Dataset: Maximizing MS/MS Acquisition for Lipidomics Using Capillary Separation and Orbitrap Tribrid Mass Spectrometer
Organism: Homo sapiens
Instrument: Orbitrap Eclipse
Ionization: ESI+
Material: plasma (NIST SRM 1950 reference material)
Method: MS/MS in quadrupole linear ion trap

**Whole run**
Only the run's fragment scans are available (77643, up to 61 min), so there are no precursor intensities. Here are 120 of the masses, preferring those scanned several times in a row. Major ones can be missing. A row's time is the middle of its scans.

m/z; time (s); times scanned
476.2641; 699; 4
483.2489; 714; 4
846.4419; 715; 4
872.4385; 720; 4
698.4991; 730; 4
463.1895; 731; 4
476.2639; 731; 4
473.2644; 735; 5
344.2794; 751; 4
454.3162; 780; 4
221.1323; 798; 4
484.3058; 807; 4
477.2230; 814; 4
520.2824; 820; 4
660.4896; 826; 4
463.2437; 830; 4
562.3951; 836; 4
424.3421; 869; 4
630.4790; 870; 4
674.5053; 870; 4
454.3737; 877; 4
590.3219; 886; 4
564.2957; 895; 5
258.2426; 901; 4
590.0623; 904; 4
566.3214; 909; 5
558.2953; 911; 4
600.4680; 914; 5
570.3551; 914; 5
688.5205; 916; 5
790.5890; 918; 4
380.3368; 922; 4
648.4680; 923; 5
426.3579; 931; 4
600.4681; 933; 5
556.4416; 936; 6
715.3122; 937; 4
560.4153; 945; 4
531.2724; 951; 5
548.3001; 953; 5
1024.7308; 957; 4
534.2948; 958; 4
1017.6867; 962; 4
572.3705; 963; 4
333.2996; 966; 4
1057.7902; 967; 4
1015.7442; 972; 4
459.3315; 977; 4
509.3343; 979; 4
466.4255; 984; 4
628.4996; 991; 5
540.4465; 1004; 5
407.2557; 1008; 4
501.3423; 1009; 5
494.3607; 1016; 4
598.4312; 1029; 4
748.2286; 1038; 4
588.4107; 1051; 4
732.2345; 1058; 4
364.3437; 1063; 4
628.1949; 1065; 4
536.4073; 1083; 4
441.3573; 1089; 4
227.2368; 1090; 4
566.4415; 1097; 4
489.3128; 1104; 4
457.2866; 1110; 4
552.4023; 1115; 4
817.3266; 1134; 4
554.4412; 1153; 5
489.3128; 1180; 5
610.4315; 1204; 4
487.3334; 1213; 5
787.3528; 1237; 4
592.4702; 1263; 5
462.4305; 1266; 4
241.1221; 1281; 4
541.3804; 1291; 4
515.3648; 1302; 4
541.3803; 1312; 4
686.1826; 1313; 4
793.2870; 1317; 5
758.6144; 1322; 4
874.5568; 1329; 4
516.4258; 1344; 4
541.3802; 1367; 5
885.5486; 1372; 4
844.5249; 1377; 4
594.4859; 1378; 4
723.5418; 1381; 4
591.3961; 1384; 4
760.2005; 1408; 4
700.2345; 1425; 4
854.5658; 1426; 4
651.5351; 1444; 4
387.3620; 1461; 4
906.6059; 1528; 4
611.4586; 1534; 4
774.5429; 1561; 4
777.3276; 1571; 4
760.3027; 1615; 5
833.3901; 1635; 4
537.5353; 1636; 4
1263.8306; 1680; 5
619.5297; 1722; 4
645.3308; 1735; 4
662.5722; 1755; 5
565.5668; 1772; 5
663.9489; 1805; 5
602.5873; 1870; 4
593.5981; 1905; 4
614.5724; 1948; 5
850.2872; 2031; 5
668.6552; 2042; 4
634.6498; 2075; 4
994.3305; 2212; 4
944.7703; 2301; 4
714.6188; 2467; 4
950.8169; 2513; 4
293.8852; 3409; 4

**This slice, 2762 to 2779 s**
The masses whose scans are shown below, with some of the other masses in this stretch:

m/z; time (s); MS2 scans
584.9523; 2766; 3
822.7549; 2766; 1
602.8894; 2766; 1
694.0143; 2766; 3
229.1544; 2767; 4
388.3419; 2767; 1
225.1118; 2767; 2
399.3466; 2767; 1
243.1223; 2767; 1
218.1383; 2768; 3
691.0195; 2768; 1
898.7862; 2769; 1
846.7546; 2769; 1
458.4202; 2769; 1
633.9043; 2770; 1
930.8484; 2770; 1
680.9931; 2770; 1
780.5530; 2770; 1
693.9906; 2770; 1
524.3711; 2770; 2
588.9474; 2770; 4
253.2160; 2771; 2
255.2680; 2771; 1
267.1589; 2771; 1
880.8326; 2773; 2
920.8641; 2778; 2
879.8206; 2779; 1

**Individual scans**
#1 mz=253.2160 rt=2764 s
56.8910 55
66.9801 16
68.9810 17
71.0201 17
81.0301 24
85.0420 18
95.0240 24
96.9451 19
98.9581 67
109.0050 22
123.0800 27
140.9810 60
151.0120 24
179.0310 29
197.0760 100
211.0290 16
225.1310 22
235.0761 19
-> No formula scored well. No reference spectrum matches.

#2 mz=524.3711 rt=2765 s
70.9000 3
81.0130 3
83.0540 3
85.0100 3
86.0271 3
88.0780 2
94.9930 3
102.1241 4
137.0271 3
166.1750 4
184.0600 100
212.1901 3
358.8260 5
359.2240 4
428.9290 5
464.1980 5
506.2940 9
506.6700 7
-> Tentative composition C26H55NO7P+. Class: Glycerophospholipids.
Peaks: m/z 184.0600 C8H10NO4+

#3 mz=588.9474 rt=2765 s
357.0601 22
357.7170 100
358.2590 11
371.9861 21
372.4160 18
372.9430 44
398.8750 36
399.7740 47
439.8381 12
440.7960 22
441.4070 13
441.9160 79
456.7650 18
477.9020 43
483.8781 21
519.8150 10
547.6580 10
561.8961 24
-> Likely inorganic or metal-containing ion.

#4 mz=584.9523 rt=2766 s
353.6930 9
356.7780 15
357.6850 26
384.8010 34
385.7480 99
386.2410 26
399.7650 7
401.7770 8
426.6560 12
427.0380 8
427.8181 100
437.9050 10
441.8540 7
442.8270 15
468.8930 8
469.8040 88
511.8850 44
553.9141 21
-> Likely inorganic or metal-containing ion.

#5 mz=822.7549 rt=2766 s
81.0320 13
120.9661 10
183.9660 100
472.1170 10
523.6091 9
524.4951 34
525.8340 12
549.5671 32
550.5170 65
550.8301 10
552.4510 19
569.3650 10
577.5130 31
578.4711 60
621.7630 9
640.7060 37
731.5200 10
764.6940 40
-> Tentative composition C51H100NO6+. Some main peaks are unassigned, so the spectrum may be mixed.

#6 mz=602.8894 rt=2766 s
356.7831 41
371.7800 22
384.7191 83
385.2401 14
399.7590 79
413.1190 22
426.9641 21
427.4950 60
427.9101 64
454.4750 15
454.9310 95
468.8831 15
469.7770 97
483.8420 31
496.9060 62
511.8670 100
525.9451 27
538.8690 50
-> Likely inorganic or metal-containing ion.

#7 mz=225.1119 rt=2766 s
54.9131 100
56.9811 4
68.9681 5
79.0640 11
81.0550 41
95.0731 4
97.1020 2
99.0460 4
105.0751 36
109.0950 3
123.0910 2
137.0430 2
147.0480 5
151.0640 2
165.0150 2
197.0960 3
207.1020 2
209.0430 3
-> Ion formula C12H17O4+; adduct and structure open. This scan alone may not settle the call.

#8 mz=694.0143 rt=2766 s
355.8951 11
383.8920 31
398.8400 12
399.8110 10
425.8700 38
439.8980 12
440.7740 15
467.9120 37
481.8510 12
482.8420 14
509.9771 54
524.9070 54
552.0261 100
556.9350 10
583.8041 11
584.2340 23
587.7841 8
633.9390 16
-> Likely inorganic or metal-containing ion.

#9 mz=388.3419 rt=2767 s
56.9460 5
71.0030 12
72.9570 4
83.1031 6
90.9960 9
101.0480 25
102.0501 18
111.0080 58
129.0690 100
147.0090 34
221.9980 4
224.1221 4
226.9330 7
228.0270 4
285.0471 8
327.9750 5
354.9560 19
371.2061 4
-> Tentative composition C22H46NO4+.

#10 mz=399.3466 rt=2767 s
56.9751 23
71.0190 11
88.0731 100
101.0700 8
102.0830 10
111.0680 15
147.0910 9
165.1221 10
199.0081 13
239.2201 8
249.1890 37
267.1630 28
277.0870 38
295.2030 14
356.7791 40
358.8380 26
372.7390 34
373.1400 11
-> No formula scored well. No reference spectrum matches.

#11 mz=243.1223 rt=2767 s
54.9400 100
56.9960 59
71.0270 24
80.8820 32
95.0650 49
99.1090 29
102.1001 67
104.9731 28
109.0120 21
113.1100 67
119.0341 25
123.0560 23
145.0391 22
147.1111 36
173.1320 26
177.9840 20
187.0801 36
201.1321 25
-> No formula scored well. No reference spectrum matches.

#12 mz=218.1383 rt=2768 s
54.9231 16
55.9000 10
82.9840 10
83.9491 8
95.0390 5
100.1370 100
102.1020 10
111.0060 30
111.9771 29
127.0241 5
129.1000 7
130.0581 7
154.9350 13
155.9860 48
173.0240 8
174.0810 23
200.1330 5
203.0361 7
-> Tentative composition C10H20NO4+. This scan alone may not settle the call. Some main peaks are unassigned, so the spectrum may be mixed.

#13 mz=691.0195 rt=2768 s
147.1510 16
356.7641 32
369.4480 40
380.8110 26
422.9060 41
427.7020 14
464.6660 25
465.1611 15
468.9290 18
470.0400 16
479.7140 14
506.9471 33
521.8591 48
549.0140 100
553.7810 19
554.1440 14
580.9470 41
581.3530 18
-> Likely inorganic or metal-containing ion.

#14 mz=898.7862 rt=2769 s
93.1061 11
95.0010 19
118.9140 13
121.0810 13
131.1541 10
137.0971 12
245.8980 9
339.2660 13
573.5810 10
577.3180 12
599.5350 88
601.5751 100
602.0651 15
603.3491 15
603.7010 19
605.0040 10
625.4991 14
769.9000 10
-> Ion C57H104NO6+, likely [M+NH4]+ of C57H100O6; structure open.

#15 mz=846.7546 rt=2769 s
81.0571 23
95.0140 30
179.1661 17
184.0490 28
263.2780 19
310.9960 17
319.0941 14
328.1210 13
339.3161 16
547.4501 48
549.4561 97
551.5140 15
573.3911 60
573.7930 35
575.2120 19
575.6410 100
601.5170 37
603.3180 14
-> Tentative composition C53H100NO6+.

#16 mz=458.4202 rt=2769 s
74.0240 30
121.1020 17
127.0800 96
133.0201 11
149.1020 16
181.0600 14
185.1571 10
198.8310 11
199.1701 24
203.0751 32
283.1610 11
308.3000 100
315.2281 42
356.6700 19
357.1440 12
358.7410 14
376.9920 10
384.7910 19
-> Tentative composition C27H56NO4+. Some main peaks are unassigned, so the spectrum may be mixed.

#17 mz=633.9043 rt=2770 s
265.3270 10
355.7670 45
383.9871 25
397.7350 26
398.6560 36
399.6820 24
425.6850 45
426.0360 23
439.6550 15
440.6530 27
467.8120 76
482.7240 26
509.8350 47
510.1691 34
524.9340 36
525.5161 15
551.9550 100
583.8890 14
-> Likely inorganic or metal-containing ion.

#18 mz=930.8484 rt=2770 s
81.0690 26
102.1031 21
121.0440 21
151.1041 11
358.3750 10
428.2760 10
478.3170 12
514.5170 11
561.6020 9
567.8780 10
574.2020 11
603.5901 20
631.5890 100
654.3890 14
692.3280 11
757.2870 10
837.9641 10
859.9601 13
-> Ion formula C59H112NO6+; adduct and structure open. Class: Glycerolipids.
Peaks: m/z 81.0690 C6H9+; m/z 514.5170 C32H68NO3+; m/z 631.5890 C41H77NO3+•

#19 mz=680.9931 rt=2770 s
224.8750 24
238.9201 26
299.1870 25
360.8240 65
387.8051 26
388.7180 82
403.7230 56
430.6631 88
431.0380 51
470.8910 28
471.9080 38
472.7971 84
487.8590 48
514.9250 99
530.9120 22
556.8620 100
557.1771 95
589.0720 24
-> Likely inorganic or metal-containing ion.

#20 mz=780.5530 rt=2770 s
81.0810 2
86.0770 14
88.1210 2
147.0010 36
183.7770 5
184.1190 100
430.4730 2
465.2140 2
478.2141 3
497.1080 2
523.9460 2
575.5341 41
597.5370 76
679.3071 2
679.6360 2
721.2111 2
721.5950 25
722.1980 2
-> Tentative composition C42H80NNaO8P+. Another ion of the same compound would help confirm this. Some main peaks are unassigned, so the spectrum may be mixed.

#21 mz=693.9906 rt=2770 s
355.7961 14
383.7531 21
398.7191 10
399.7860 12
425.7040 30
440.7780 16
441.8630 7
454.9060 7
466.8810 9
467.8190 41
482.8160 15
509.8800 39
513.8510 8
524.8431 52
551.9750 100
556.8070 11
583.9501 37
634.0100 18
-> Likely inorganic or metal-containing ion.

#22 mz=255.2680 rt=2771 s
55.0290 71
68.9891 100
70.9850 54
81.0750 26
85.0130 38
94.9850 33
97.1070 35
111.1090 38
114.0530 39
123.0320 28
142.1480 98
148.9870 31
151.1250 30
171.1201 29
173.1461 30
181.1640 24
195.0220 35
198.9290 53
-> No formula scored well. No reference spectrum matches.

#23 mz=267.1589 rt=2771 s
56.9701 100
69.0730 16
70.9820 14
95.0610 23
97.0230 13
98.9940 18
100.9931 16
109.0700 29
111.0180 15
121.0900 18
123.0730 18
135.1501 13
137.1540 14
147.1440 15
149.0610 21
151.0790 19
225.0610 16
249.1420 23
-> Tentative composition C15H23O4+. Some main peaks are unassigned, so the spectrum may be mixed.

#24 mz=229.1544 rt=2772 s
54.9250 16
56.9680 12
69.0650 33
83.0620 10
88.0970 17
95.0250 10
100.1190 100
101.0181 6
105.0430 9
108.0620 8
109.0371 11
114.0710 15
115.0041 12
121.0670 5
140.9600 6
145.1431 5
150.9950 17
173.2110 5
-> Tentative composition C11H21N2O3+. This scan alone may not settle the call. Some main peaks are unassigned, so the spectrum may be mixed.

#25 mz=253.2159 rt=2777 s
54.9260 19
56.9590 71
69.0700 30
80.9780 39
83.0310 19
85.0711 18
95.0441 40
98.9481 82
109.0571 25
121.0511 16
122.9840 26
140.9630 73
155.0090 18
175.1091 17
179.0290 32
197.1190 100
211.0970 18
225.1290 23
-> No formula scored well. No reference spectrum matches.

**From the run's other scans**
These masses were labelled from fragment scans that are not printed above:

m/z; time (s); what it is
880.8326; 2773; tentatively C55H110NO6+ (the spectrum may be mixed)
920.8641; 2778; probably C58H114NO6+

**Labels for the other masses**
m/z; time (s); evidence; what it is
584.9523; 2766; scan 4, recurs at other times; probably an inorganic or metal-containing ion (perhaps background, or a peak's tail)
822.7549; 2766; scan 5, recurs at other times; tentatively C51H100NO6+ (the spectrum may be mixed) (perhaps background, or a peak's tail)
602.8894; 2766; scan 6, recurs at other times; probably an inorganic or metal-containing ion (perhaps background, or a peak's tail)
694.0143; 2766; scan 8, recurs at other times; probably an inorganic or metal-containing ion (perhaps background, or a peak's tail)
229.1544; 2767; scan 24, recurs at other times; tentatively C11H21N2O3+ (the spectrum may be mixed) (perhaps background, or a peak's tail)
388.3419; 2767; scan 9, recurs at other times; tentatively C22H46NO4+ (perhaps background, or a peak's tail)
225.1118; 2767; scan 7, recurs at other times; probably C12H17O4+ (perhaps background, or a peak's tail)
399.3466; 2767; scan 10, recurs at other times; not assigned (perhaps background, or a peak's tail)
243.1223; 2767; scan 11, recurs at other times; not assigned (perhaps background, or a peak's tail)
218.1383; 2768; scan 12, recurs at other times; tentatively C10H20NO4+ (the spectrum may be mixed) (perhaps background, or a peak's tail)
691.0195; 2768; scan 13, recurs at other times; probably an inorganic or metal-containing ion (perhaps background, or a peak's tail)
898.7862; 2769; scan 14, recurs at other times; probably C57H100O6 [M+NH4]+ (perhaps background, or a peak's tail)
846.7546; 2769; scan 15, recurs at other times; tentatively C53H100NO6+ (perhaps background, or a peak's tail)
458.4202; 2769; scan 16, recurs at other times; tentatively C27H56NO4+ (the spectrum may be mixed) (perhaps background, or a peak's tail)
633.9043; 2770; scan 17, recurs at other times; probably an inorganic or metal-containing ion (perhaps background, or a peak's tail)
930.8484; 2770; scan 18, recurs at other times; C59H112NO6+ (perhaps background, or a peak's tail)
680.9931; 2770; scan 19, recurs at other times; probably an inorganic or metal-containing ion (perhaps background, or a peak's tail)
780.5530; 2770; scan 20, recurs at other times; tentatively C42H80NNaO8P+ (the spectrum may be mixed) (perhaps background, or a peak's tail)
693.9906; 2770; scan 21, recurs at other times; probably an inorganic or metal-containing ion (perhaps background, or a peak's tail)
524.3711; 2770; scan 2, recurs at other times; tentatively C26H55NO7P+ (perhaps background, or a peak's tail)
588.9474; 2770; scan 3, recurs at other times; probably an inorganic or metal-containing ion (perhaps background, or a peak's tail)
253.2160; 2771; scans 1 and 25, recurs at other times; not assigned (perhaps background, or a peak's tail)
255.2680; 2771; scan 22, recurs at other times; not assigned (perhaps background, or a peak's tail)
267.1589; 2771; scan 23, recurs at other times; tentatively C15H23O4+ (the spectrum may be mixed) (perhaps background, or a peak's tail)
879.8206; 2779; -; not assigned